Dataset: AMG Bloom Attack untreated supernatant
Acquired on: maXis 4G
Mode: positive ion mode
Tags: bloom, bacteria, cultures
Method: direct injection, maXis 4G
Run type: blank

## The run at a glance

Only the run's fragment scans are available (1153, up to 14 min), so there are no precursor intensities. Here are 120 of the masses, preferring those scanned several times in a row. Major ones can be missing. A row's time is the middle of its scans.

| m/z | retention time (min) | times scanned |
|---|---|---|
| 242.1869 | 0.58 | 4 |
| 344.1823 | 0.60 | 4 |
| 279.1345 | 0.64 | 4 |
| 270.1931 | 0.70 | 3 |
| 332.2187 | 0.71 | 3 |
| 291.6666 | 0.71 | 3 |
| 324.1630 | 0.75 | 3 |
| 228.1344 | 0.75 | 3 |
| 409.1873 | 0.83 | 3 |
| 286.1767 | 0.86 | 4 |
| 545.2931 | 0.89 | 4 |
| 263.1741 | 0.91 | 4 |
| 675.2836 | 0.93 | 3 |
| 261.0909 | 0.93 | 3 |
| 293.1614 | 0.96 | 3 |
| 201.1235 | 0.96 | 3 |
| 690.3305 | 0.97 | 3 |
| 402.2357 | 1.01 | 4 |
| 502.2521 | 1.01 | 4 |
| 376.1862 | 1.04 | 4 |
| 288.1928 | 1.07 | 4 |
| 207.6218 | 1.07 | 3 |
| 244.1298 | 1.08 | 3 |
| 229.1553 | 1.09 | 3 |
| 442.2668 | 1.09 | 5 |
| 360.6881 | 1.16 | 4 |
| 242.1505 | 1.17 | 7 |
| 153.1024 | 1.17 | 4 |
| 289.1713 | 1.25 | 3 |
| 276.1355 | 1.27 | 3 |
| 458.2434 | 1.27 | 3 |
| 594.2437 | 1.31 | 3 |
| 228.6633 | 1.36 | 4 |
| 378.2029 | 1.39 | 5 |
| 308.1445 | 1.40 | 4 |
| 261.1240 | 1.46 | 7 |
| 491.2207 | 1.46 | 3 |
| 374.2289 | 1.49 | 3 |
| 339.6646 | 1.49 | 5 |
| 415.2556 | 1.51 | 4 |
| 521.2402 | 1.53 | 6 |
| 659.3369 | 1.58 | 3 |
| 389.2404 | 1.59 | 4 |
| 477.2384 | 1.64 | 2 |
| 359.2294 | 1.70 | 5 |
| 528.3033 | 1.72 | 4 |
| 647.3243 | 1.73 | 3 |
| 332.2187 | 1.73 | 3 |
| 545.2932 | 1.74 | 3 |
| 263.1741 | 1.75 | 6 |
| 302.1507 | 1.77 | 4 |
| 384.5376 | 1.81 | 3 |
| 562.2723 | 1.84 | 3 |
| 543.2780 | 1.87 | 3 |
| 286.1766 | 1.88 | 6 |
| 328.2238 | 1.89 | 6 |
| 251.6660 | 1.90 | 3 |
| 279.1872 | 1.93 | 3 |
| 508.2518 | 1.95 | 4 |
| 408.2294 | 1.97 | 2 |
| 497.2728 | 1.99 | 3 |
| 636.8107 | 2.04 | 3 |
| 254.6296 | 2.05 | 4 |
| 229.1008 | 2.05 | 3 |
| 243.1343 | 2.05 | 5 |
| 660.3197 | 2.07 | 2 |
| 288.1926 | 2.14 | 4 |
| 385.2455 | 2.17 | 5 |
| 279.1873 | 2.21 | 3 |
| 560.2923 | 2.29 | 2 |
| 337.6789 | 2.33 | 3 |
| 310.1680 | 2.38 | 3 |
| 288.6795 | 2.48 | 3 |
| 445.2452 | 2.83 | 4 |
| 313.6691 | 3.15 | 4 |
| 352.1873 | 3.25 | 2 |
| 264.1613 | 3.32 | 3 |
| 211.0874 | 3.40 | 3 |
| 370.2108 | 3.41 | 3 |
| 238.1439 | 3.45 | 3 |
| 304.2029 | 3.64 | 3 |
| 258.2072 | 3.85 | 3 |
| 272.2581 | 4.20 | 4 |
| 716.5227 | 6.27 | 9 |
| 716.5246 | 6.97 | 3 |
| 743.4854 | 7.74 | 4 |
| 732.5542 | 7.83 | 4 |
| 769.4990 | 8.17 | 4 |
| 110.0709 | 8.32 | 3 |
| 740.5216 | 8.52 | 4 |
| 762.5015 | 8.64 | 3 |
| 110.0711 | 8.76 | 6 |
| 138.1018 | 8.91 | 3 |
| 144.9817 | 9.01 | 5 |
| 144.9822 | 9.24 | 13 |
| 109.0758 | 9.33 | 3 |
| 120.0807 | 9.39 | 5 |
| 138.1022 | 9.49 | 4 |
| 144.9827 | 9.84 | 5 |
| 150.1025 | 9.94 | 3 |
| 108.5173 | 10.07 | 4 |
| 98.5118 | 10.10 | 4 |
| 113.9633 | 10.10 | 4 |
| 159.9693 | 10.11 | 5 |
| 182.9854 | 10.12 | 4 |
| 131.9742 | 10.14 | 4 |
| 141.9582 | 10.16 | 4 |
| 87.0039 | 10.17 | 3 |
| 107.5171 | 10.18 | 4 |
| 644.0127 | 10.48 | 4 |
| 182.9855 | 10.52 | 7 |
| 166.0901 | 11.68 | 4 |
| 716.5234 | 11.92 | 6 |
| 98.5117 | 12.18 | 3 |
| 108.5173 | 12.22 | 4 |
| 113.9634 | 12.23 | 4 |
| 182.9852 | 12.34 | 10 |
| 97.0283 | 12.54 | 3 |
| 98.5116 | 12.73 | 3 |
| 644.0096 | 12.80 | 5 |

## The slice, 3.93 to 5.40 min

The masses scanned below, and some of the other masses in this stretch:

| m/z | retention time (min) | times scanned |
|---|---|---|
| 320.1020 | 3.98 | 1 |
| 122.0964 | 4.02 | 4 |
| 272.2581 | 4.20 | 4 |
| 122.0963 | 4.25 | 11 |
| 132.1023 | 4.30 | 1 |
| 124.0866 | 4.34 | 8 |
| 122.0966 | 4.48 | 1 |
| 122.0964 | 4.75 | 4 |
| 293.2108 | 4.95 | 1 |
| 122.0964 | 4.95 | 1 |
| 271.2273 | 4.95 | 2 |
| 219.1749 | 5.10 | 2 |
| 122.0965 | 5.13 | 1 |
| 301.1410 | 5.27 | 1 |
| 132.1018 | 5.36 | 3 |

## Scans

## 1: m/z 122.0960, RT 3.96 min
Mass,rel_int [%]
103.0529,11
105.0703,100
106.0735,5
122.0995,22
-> Composition C8H12N+; not identified further. Class: Benzene and substituted derivatives.
Assigned peaks:
  105.0703 C8H9+ (loss of NH3)

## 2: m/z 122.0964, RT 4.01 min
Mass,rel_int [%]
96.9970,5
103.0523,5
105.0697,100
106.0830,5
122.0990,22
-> Composition C8H12N+; not identified further. Class: Benzene and substituted derivatives.
Assigned peaks:
  105.0697 C8H9+ (loss of NH3)

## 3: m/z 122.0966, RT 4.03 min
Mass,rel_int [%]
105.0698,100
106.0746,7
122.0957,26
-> Composition C8H12N+; not identified further. Class: Benzene and substituted derivatives.
Assigned peaks:
  122.0957 C8H12N+ precursor
  105.0698 C8H9+ (loss of NH3)

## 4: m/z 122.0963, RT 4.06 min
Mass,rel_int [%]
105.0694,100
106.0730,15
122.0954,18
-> Composition C8H12N+; not identified further.
Assigned peaks:
  122.0954 C8H12N+ precursor
  105.0694 C8H9+ (loss of NH3)

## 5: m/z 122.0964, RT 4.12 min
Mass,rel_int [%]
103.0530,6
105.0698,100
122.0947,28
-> Composition C8H12N+; not identified further.
Assigned peaks:
  105.0698 C8H9+ (loss of NH3)

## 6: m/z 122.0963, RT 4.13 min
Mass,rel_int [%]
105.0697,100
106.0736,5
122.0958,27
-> Composition C8H12N+; not identified further. Class: Benzene and substituted derivatives.
Assigned peaks:
  122.0958 C8H12N+ precursor
  105.0697 C8H9+ (loss of NH3)

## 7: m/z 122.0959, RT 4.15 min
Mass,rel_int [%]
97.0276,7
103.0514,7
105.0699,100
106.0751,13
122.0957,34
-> Composition C8H12N+; not identified further. Class: Benzene and substituted derivatives.
Assigned peaks:
  122.0957 C8H12N+ precursor
  105.0699 C8H9+ (loss of NH3)

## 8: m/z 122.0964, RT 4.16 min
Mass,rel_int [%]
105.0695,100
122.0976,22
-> Composition C8H12N+; not identified further. Class: Benzene and substituted derivatives.
Assigned peaks:
  122.0976 C8H12N+ precursor
  105.0695 C8H9+ (loss of NH3)

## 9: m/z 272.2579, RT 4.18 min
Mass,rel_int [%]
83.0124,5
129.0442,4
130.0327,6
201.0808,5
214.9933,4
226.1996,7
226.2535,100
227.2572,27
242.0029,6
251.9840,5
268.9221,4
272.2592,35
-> Best ion formula, uncertain: C16H34NO2+. Class: Carboxylic acids and derivatives.
Assigned peaks:
  272.2592 C16H34NO2+ precursor
  226.2535 C15H32N+ (loss of CH2O2)

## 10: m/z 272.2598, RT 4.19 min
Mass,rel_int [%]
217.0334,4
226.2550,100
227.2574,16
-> Composition C16H34NO2+; not identified further. A better scan would help confirm this.

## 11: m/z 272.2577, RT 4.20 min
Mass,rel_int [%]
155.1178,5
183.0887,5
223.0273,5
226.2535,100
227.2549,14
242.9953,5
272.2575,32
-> Likely formula C16H33NO2 ([M+H]+, ion C16H34NO2+). Class: Carboxylic acids and derivatives.
Assigned peaks:
  272.2575 C16H34NO2+ precursor
  226.2535 C15H32N+ (loss of CH2O2)

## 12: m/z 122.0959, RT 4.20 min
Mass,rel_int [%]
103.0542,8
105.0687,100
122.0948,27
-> Best ion formula, uncertain: C8H12N+. A better scan would help confirm this.

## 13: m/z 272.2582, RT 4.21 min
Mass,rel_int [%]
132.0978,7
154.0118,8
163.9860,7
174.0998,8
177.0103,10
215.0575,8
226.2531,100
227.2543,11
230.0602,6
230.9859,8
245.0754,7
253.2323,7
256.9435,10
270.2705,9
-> Best ion formula, uncertain: C16H34NO2+. Class: Carboxylic acids and derivatives.
Chance of each structure for C16H33NO2 [M+H]+:
  0.12 2-(decylamino)hexanoic acid, CCCCCCCCCCNC(CCCC)C(=O)O
  0.88 none of these
Assigned peaks:
  226.2531 C15H32N+ (loss of CH2O2)

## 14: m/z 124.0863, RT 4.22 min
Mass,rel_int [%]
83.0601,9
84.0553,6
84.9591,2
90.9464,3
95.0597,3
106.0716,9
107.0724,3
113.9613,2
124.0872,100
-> Composition C6H10N3+; not identified further. A better scan would help confirm this.

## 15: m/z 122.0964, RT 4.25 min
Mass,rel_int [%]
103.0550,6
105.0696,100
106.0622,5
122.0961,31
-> Composition C8H12N+; not identified further. Class: Benzene and substituted derivatives.
Assigned peaks:
  122.0961 C8H12N+ precursor
  105.0696 C8H9+ (loss of NH3)

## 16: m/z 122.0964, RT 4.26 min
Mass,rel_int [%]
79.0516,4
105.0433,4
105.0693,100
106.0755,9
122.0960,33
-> Composition C8H12N+; not identified further. Class: Benzene and substituted derivatives. A better scan would help confirm this.
Assigned peaks:
  122.0960 C8H12N+ precursor
  105.0693 C8H9+ (loss of NH3)

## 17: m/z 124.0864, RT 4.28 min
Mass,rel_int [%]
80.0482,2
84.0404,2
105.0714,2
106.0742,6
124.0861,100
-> Best ion formula, uncertain: C6H10N3+. A better scan would help confirm this.

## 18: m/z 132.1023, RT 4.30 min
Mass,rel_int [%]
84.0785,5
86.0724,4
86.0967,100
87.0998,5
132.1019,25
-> Likely formula C6H13NO2 ([M+H]+, ion C6H14NO2+).
Chance of each structure for C6H13NO2 [M+H]+:
  0.30 Leucine, CC(C)CC(N)C(=O)O
  0.09 Isoleucine, CCC(C)C(N)C(=O)O
  0.61 none of these
Assigned peaks:
  132.1019 C6H14NO2+ precursor
  86.0967 C5H12N+ (loss of CH2O2)

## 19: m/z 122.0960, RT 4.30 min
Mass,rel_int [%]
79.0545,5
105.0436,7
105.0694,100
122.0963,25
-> Composition C8H12N+; not identified further. Class: Benzene and substituted derivatives.
Assigned peaks:
  122.0963 C8H12N+ precursor
  105.0694 C8H9+ (loss of NH3)
  79.0545 C6H7+ (loss of C2H5N)

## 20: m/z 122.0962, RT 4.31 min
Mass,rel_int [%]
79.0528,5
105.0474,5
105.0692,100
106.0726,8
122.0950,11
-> Composition C8H12N+; not identified further. Class: Benzene and substituted derivatives.
Assigned peaks:
  122.0950 C8H12N+ precursor
  105.0692 C8H9+ (loss of NH3)

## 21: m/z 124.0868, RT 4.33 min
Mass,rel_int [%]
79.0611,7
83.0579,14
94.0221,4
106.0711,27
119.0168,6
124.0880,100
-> Best ion formula, uncertain: C6H10N3+.

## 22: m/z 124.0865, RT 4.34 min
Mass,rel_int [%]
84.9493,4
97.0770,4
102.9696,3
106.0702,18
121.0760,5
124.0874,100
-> Composition C6H10N3+; not identified further. A better scan would help confirm this.

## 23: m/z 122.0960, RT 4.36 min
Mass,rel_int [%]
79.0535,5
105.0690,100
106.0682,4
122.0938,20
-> Composition C8H12N+; not identified further. Class: Benzene and substituted derivatives.
Assigned peaks:
  105.0690 C8H9+ (loss of NH3)
  79.0535 C6H7+ (loss of C2H5N)

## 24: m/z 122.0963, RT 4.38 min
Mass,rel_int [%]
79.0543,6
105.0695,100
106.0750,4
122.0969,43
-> Composition C8H12N+; not identified further. Class: Benzene and substituted derivatives.
Assigned peaks:
  122.0969 C8H12N+ precursor
  105.0695 C8H9+ (loss of NH3)
  79.0543 C6H7+ (loss of C2H5N)

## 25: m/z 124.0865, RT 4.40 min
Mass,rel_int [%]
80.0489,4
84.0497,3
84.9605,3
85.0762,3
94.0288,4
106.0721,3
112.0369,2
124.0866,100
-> Best ion formula, uncertain: C6H10N3+. A better scan would help confirm this.

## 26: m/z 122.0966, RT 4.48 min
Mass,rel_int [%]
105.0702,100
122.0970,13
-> Composition C8H12N+; not identified further. Class: Benzene and substituted derivatives.
Assigned peaks:
  122.0970 C8H12N+ precursor
  105.0702 C8H9+ (loss of NH3)

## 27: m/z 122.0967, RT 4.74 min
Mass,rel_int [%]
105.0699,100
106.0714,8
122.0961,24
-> Composition C8H12N+; not identified further.
Assigned peaks:
  122.0961 C8H12N+ precursor
  105.0699 C8H9+ (loss of NH3)

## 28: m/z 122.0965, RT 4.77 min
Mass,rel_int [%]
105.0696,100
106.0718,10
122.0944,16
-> Composition C8H12N+; not identified further.
Assigned peaks:
  105.0696 C8H9+ (loss of NH3)

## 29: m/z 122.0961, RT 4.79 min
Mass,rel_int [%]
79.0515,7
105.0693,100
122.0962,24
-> Composition C8H12N+; not identified further. Class: Benzene and substituted derivatives.
Assigned peaks:
  122.0962 C8H12N+ precursor
  105.0693 C8H9+ (loss of NH3)

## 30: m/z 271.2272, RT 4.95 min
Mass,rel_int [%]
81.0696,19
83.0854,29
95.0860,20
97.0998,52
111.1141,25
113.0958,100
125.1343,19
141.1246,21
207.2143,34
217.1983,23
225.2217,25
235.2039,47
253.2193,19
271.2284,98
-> Composition C16H31O3+; not identified further.

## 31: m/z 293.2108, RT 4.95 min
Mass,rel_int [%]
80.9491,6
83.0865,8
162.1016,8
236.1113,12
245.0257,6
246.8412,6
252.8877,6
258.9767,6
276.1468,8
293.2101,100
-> Composition C16H30NaO3+; not identified further. This ion alone may not settle the call.

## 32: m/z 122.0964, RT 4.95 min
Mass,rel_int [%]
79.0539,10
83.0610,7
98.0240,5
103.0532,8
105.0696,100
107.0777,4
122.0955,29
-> Composition C8H12N+; not identified further.
Assigned peaks:
  122.0955 C8H12N+ precursor
  105.0696 C8H9+ (loss of NH3)
  79.0539 C6H7+ (loss of C2H5N)

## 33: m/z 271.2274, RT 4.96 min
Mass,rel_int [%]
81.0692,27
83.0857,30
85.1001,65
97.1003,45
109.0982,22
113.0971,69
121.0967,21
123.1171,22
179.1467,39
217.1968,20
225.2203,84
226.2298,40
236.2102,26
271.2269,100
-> Composition C16H31O3+; not identified further.
Assigned peaks:
  271.2269 C16H31O3+ precursor
  225.2203 C15H29O+ (loss of CH2O2)
  123.1171 C9H15+ (loss of C7H16O3)
  113.0971 C7H13O+ (loss of C9H18O2)
  97.1003 C7H13+ (loss of C9H18O3)
  85.1001 C6H13+ (loss of C10H18O3)
  83.0857 C6H11+ (loss of C10H20O3)
  81.0692 C6H9+ (loss of C10H22O3)

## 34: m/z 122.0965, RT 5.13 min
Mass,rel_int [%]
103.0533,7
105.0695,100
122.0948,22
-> Composition C8H12N+; not identified further.
Assigned peaks:
  105.0695 C8H9+ (loss of NH3)

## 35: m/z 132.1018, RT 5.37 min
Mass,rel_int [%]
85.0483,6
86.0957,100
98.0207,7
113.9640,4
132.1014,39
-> Likely formula C6H13NO2 ([M+H]+, ion C6H14NO2+). Class: Carboxylic acids and derivatives.
Assigned peaks:
  132.1014 C6H14NO2+ precursor
  86.0957 C5H12N+ (loss of CH2O2)

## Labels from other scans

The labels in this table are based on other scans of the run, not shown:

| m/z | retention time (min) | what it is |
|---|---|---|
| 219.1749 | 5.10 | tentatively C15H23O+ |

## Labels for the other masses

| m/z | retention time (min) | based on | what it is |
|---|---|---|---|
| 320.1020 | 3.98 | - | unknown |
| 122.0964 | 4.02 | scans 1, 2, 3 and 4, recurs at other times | C8H12N+ (perhaps background, or a peak's tail) |
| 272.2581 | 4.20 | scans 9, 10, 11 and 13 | probably C16H33NO2 [M+H]+ |
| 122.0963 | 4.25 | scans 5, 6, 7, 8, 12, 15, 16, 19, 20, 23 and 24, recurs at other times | C8H12N+ (perhaps background, or a peak's tail) |
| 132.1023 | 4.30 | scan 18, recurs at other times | probably C6H13NO2 [M+H]+ (perhaps background, or a peak's tail) |
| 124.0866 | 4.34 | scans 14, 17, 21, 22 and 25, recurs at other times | probably C6H10N3+ (perhaps background, or a peak's tail) |
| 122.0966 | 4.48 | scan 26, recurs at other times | C8H12N+ (perhaps background, or a peak's tail) |
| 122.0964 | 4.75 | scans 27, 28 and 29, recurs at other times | C8H12N+ (perhaps background, or a peak's tail) |
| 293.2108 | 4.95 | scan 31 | probably C16H30NaO3+ |
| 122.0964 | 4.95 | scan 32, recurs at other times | C8H12N+ (perhaps background, or a peak's tail) |
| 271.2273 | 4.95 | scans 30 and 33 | probably C16H31O3+ |
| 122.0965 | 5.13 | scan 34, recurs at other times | C8H12N+ (perhaps background, or a peak's tail) |
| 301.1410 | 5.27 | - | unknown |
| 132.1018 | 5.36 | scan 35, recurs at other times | probably C6H13NO2 [M+H]+ (perhaps background, or a peak's tail) |